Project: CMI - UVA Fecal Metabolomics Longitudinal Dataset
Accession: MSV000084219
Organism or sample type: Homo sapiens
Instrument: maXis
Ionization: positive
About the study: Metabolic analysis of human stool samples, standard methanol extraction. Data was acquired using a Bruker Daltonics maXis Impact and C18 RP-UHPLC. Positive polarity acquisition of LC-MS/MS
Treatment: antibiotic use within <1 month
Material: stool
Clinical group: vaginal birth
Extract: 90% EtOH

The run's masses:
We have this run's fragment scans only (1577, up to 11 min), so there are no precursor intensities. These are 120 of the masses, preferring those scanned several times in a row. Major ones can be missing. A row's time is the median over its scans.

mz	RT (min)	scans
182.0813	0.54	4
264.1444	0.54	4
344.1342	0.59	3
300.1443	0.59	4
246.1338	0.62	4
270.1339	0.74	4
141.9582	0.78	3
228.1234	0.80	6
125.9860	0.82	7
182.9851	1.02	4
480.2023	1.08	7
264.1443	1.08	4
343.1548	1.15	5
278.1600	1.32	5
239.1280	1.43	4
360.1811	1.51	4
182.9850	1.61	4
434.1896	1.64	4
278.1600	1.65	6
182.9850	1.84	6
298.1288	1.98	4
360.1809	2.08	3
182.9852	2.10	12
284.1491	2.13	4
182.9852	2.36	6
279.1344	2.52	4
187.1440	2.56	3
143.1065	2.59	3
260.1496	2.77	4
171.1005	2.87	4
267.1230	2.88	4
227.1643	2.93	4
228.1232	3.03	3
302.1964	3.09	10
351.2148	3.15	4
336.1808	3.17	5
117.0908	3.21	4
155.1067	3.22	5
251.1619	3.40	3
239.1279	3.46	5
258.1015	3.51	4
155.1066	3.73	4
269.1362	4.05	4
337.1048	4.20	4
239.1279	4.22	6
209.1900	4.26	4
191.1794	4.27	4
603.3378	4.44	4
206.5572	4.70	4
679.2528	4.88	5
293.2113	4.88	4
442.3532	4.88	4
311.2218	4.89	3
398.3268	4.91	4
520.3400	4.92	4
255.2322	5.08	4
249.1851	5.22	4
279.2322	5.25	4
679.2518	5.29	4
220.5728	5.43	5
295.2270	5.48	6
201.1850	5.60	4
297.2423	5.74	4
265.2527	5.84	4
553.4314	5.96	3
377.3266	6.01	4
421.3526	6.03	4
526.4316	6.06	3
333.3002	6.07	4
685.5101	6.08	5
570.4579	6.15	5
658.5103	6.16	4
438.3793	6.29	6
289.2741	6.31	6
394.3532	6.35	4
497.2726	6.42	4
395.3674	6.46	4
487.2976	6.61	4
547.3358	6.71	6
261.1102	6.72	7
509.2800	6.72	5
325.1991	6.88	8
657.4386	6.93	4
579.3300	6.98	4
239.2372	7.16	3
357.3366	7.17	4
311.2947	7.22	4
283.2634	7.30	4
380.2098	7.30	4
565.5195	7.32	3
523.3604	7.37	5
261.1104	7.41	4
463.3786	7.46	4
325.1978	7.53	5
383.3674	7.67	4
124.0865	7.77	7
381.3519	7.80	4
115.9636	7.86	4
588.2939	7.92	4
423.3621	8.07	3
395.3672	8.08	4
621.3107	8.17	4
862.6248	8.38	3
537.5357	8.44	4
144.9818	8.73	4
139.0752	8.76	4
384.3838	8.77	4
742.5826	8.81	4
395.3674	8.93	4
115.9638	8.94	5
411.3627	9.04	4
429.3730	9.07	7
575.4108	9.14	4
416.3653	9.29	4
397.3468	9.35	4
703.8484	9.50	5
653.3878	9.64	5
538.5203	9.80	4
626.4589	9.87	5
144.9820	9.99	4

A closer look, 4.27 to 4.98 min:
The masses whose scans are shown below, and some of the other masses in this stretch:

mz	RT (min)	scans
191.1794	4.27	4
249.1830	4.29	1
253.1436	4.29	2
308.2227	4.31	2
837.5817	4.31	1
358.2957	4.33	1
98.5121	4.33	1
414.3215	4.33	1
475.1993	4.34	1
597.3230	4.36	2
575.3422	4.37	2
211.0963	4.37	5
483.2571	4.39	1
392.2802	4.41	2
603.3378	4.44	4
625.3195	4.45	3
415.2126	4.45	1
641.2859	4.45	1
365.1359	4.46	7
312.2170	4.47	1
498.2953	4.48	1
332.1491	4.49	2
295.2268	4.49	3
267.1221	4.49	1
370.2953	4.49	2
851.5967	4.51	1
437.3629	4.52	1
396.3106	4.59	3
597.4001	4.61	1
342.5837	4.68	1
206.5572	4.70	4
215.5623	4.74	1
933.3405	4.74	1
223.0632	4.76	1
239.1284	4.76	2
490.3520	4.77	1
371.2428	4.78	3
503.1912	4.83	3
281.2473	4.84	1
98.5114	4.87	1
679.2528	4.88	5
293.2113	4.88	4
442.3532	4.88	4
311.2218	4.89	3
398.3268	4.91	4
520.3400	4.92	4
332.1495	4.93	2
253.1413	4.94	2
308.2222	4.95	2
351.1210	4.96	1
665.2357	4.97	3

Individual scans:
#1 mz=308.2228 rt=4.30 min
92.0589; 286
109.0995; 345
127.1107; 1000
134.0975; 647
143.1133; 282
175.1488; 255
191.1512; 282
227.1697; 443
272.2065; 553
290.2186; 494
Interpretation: Tentative composition C18H30NO3+. Some main peaks are unassigned, so the spectrum may be mixed.

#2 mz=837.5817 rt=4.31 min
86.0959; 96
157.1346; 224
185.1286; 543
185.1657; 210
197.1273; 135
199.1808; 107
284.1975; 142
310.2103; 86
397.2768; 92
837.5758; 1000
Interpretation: By mass alone: 86.0959 C5H12N+.

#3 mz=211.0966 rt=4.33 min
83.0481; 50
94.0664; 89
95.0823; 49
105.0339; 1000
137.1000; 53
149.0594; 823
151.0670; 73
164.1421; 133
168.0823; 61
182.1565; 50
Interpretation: Ion C11H15O4+, likely [M+H]+ of C11H14O4; structure open.
Peak formulas, by exact mass:
149.0594 = C9H9O2+ loss of C2H6O2
105.0339 = C7H5O+ loss of C4H10O3
83.0481 = C5H7O+ loss of C6H8O3
Ranked candidates for C11H14O4 [M+H]+:
2-(2-Hydroxyethoxy)ethyl benzoate, O=C(OCCOCCO)c1ccccc1: 0.32
2-(methoxymethoxy)ethyl benzoate, COCOCCOC(=O)c1ccccc1: 0.03
not listed: 0.65

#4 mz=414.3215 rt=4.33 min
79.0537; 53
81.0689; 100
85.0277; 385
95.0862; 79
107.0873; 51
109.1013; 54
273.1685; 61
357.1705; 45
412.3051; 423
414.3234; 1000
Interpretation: [M+H]+ of CAR 16:1;O, C23H43NO5 (rule-based lipid annotation).
Peak formulas, by exact mass:
414.3234 = C23H44NO5+ (precursor)
273.1685 = C14H25O5+ loss of C9H19N
109.1013 = C8H13+
95.0862 = C7H11+
85.0277 = C4H5O2+
81.0689 = C6H9+
79.0537 = C6H7+

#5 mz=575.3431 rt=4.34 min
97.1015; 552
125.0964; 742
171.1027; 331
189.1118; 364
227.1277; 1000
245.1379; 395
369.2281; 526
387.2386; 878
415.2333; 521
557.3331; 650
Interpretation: Tentative composition C29H51O11+.
Peak formulas, by exact mass:
557.3331 = C29H49O10+ loss of H2O
415.2333 = C21H35O8+ loss of C8H16O3
387.2386 = C20H35O7+ loss of C9H16O4
369.2281 = C20H33O6+
245.1379 = C12H21O5+
227.1277 = C12H19O4+
189.1118 = C9H17O4+
125.0964 = C8H13O+
97.1015 = C7H13+

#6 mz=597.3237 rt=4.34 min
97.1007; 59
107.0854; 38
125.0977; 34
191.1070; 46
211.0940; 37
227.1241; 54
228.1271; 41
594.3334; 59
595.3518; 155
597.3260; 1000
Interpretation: Tentative composition C29H50NaO11+. This ion alone may not settle the call.

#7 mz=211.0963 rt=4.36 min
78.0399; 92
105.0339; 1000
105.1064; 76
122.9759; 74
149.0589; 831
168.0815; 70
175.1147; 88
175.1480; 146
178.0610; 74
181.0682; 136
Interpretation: Ion C11H15O4+, likely [M+H]+ of C11H14O4; structure open. This scan alone may not settle the call.
Peak formulas, by exact mass:
149.0589 = C9H9O2+ loss of C2H6O2
105.0339 = C7H5O+ loss of C4H10O3
Ranked candidates for C11H14O4 [M+H]+:
2-(2-Hydroxyethoxy)ethyl benzoate, O=C(OCCOCCO)c1ccccc1: 0.29
2-(methoxymethoxy)ethyl benzoate, COCOCCOC(=O)c1ccccc1: 0.03
not listed: 0.68

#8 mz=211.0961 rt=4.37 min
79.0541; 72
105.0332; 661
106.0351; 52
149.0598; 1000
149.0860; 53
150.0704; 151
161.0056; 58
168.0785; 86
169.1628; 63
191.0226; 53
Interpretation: Ion C11H15O4+, likely [M+H]+ of C11H14O4; structure open. This scan alone may not settle the call.
Peak formulas, by exact mass:
149.0598 = C9H9O2+ loss of C2H6O2
105.0332 = C7H5O+ loss of C4H10O3
79.0541 = C6H7+ loss of C5H8O4
Ranked candidates for C11H14O4 [M+H]+:
2-(2-Hydroxyethoxy)ethyl benzoate, O=C(OCCOCCO)c1ccccc1: 0.26
not listed: 0.74

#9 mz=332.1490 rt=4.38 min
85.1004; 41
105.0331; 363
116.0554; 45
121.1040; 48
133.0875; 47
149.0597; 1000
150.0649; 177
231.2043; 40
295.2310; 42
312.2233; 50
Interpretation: Ion formula C18H22NO5+; adduct and structure open.
Peak formulas, by exact mass:
149.0597 = C9H9O2+ loss of C9H13NO3
105.0331 = C7H5O+
85.1004 = C6H13+

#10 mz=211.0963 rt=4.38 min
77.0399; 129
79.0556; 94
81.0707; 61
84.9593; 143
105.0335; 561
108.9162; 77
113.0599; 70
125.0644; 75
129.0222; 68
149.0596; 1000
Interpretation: Ion C11H15O4+, likely [M+H]+ of C11H14O4; structure open.
Peak formulas, by exact mass:
149.0596 = C9H9O2+ loss of C2H6O2
113.0599 = C6H9O2+ loss of C5H6O2
105.0335 = C7H5O+ loss of C4H10O3
81.0707 = C6H9+ loss of C5H6O4
Ranked candidates for C11H14O4 [M+H]+:
2-(2-Hydroxyethoxy)ethyl benzoate, O=C(OCCOCCO)c1ccccc1: 0.29
not listed: 0.71

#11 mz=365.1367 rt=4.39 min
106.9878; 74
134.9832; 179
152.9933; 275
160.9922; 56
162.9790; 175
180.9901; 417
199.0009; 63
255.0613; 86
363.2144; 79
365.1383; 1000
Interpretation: No annotation.

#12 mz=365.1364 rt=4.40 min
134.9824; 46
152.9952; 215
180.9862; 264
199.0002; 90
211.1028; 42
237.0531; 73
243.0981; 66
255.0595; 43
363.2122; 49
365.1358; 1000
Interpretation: Tentative composition C20H22NaO5+.

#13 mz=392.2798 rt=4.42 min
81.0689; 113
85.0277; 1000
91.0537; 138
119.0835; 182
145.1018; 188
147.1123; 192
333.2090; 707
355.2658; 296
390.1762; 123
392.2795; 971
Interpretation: Tentative composition C23H38NO4+.

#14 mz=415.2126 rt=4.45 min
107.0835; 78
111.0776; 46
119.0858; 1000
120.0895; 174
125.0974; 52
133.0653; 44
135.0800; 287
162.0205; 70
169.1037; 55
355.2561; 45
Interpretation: Tentative composition C24H31O6+.
Peak formulas, by exact mass:
135.0800 = C9H11O+
133.0653 = C9H9O+
119.0858 = C9H11+

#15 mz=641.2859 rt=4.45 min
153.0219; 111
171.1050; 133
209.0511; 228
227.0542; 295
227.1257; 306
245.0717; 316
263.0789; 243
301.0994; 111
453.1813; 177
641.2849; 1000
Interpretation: No confident match or formula.

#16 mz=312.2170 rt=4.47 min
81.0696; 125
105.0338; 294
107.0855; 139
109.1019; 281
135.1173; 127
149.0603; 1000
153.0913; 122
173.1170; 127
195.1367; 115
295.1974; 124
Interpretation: Ion formula C17H30NO4+; adduct and structure open.
Peak formulas, by exact mass:
195.1367 = C12H19O2+ loss of C5H11NO2
173.1170 = C9H17O3+ loss of C8H13NO
153.0913 = C9H13O2+ loss of C8H17NO2
149.0603 = C9H9O2+
135.1173 = C10H15+ loss of C7H15NO4
109.1019 = C8H13+
107.0855 = C8H11+
105.0338 = C7H5O+
81.0696 = C6H9+

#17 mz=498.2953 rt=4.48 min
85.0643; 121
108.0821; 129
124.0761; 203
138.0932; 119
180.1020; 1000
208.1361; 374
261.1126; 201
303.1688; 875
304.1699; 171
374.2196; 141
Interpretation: By mass alone: 124.0761 C7H10NO+.

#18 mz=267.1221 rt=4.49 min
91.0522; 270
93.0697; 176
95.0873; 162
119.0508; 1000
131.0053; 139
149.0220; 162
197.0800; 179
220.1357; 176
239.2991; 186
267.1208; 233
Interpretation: By mass alone: 93.0697 C7H9+.

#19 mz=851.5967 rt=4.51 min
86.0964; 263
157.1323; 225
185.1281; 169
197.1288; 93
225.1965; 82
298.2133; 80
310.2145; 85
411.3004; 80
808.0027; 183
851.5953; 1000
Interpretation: By mass alone: 86.0964 C5H12N+.

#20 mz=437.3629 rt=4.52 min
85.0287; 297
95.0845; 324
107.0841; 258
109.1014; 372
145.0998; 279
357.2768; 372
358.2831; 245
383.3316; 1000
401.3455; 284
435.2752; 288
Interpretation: Ion formula C27H49O4+; adduct and structure open.

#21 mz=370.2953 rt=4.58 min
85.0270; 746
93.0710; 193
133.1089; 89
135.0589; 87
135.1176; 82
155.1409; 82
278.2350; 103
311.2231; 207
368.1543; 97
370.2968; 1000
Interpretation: Tentative composition C21H40NO4+.

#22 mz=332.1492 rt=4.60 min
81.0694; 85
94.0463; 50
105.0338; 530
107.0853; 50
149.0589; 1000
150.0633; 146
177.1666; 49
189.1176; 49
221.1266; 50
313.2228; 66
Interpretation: Ion formula C18H22NO5+; adduct and structure open.
Peak formulas, by exact mass:
149.0589 = C9H9O2+ loss of C9H13NO3
107.0853 = C8H11+
105.0338 = C7H5O+
81.0694 = C6H9+

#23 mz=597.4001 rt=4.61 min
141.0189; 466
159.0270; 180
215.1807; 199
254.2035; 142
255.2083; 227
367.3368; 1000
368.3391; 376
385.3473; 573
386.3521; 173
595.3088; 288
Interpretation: Ion C33H57O9+, likely [M+H]+ of C33H56O9; structure open.

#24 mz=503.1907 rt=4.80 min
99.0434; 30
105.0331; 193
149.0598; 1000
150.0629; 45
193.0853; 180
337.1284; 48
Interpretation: Ion C26H31O10+, likely [M+H]+ of C26H30O10; structure open. Class: Benzene and substituted derivatives.
Peak formulas, by exact mass:
337.1284 = C17H21O7+ loss of C9H10O3
193.0853 = C11H13O3+
149.0598 = C9H9O2+
105.0331 = C7H5O+
Ranked candidates for C26H30O10 [M+H]+:
O=C(CCC(=O)OCCOCCOC(=O)c1ccccc1)OCCOCCOC(=O)c1ccccc1 (in silico): 0.22
not listed: 0.78

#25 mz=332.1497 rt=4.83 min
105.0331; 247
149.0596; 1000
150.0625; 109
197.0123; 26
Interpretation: Diethylene glycol dibenzoate, O=C(OCCOCCOC(=O)c1ccccc1)c1ccccc1; C18H18O5, [M+NH4]+. No standard was run. Class: Benzene and substituted derivatives.
Peak formulas, by exact mass:
149.0596 = C9H9O2+ (*CCOC(=O)c1ccccc1)
105.0331 = C7H5O+ benzoyl
Ranked candidates for C18H18O5 [M+NH4]+:
Diethylene glycol dibenzoate, O=C(OCCOCCOC(=O)c1ccccc1)c1ccccc1: 0.97
not listed: 0.03

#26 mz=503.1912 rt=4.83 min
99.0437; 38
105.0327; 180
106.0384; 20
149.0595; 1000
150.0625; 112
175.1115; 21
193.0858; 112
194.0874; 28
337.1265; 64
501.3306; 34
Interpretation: Ion C26H31O10+, likely [M+H]+ of C26H30O10; structure open.
Peak formulas, by exact mass:
337.1265 = C17H21O7+ loss of C9H10O3
193.0858 = C11H13O3+
149.0595 = C9H9O2+
105.0327 = C7H5O+
Ranked candidates for C26H30O10 [M+H]+:
O=C(CCC(=O)OCCOCCOC(=O)c1ccccc1)OCCOCCOC(=O)c1ccccc1 (in silico): 0.22
not listed: 0.78

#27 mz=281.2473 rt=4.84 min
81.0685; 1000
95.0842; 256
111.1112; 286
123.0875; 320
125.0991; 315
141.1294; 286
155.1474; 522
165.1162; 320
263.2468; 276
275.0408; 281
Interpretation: Tentative composition C18H33O2+. Some main peaks are unassigned, so the spectrum may be mixed.

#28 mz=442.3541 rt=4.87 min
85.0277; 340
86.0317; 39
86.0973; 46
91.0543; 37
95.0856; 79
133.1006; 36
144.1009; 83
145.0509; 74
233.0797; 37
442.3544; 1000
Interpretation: acylcarnitine; CAR 18:1;O; C25H47NO5; [M+H]+. The places of the oxygens and of any double bond are not determined.
Peak formulas, by exact mass:
442.3544 = C25H48NO5+ (precursor)
144.1009 = C7H14NO2+
133.1006 = C10H13+
95.0856 = C7H11+
91.0543 = C7H7+
85.0277 = C4H5O2+

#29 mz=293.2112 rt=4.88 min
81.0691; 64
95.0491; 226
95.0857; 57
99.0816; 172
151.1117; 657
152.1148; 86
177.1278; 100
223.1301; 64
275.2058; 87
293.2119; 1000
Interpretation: Ion formula C18H29O3+; adduct and structure open.
Peak formulas, by exact mass:
293.2119 = C18H29O3+ (precursor)
177.1278 = C12H17O+ loss of C6H12O2
151.1117 = C10H15O+ loss of C8H14O2
95.0857 = C7H11+ loss of C11H18O3
95.0491 = C6H7O+ loss of C12H22O2
81.0691 = C6H9+
Ranked candidates for C18H28O3 [M+H]+:
12,13(S)-EOTrE, CCC=CCC1OC1=CC=CCCCCCCCC(=O)O: 0.14
not listed: 0.86

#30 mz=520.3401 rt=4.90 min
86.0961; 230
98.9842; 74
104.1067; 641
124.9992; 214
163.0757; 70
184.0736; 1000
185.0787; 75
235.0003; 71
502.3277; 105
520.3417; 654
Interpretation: Fragments are those of a lysophosphatidylcholine. Mass fits LPC 18:2, C26H50NO7P, as [M+H]+. The chain is known only by its carbons and double bonds.
Peak formulas, by exact mass:
502.3277 = C26H49NO6P+ loss of H2O
235.0003 = C7H8O7P+
184.0736 = C5H15NO4P+
163.0757 = C10H11O2+
124.9992 = C2H6O4P+
104.1067 = C5H14NO+
98.9842 = H4O4P+
86.0961 = C5H12N+

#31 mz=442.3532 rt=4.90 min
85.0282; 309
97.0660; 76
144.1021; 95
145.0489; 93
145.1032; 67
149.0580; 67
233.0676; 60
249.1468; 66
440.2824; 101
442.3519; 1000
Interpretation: acylcarnitine; CAR 18:1;O; C25H47NO5; [M+H]+.
Peak formulas, by exact mass:
442.3519 = C25H48NO5+ (precursor)
145.0489 = C6H9O4+
144.1021 = C7H14NO2+
85.0282 = C4H5O2+

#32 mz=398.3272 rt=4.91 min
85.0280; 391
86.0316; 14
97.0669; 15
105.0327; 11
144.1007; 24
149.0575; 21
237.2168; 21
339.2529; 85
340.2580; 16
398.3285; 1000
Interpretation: acylcarnitine; CAR 16:1; C23H43NO4; [M+H]+. The chain is known only by its carbons and double bonds.
Peak formulas, by exact mass:
398.3285 = C23H44NO4+ (precursor)
339.2529 = C20H35O4+ loss of C3H9N
85.0280 = C4H5O2+

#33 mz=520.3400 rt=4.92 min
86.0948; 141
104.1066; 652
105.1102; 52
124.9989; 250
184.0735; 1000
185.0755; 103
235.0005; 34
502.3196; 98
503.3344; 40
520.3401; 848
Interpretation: LPC 18:2, C26H50NO7P, [M+H]+; lysophosphatidylcholine by its class-specific fragments.
Peak formulas, by exact mass:
520.3401 = C26H51NO7P+ (precursor)
184.0735 = C5H15NO4P+
124.9989 = C2H6O4P+
104.1066 = C5H14NO+

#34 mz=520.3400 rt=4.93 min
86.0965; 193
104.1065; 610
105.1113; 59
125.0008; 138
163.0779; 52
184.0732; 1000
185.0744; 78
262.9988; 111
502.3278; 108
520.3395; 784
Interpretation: Fragments are those of a lysophosphatidylcholine. Mass fits LPC 18:2, C26H50NO7P, as [M+H]+. The chain is known only by its carbons and double bonds.
Peak formulas, by exact mass:
520.3395 = C26H51NO7P+ (precursor)
502.3278 = C26H49NO6P+ loss of H2O
184.0732 = C5H15NO4P+
104.1065 = C5H14NO+
86.0965 = C5H12N+

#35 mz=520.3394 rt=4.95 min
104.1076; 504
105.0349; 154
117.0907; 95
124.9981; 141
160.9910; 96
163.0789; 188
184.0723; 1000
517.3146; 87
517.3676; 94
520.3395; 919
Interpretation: Fragments are those of a lysophosphatidylcholine. Mass fits LPC 18:2, C26H50NO7P, as [M+H]+.
Peak formulas, by exact mass:
520.3395 = C26H51NO7P+ (precursor)
184.0723 = C5H15NO4P+
117.0907 = C6H13O2+
104.1076 = C5H14NO+

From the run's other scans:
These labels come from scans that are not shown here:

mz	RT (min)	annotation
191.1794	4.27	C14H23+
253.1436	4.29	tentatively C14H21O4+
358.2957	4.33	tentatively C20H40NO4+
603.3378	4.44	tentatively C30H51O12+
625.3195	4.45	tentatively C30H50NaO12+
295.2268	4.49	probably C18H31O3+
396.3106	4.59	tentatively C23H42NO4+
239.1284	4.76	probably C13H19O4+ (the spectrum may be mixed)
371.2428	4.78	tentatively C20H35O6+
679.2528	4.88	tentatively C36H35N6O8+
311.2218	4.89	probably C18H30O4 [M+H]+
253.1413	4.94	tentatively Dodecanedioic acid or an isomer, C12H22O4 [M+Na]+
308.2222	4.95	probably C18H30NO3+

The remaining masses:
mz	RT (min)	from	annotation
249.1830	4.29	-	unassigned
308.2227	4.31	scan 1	tentatively C18H30NO3+ (the spectrum may be mixed)
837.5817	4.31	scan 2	unassigned
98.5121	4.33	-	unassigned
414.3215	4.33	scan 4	CAR 16:1;O, C23H43NO5 [M+H]+
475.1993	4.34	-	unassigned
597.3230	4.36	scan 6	tentatively C29H50NaO11+
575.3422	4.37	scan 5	tentatively C29H51O11+
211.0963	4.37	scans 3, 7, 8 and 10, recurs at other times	probably C11H14O4 [M+H]+ (perhaps background, or a peak's tail)
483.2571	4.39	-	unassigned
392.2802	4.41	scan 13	tentatively C23H38NO4+
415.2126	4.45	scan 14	tentatively C24H31O6+
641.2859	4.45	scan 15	unassigned
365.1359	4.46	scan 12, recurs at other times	tentatively C20H22NaO5+ (perhaps background, or a peak's tail)
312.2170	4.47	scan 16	C17H30NO4+
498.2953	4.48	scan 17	unassigned
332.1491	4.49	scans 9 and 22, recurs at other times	C18H22NO5+ (perhaps background, or a peak's tail)
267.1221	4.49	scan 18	unassigned
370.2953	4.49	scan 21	tentatively C21H40NO4+
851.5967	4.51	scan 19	unassigned
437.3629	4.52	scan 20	probably C27H49O4+
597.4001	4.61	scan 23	probably C33H56O9 [M+H]+
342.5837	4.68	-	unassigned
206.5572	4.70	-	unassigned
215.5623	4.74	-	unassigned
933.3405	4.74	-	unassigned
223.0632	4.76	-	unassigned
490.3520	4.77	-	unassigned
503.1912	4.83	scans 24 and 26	probably C26H30O10 [M+H]+
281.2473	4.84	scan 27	tentatively C18H33O2+ (the spectrum may be mixed)
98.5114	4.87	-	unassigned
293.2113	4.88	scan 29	C18H29O3+
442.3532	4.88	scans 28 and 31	CAR 18:1;O, C25H47NO5 [M+H]+
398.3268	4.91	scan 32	CAR 16:1, C23H43NO4 [M+H]+
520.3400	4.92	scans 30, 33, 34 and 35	LPC 18:2, C26H50NO7P [M+H]+
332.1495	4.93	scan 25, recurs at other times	Diethylene glycol dibenzoate, C18H18O5 [M+NH4]+, usually a lab contaminant (perhaps background, or a peak's tail)
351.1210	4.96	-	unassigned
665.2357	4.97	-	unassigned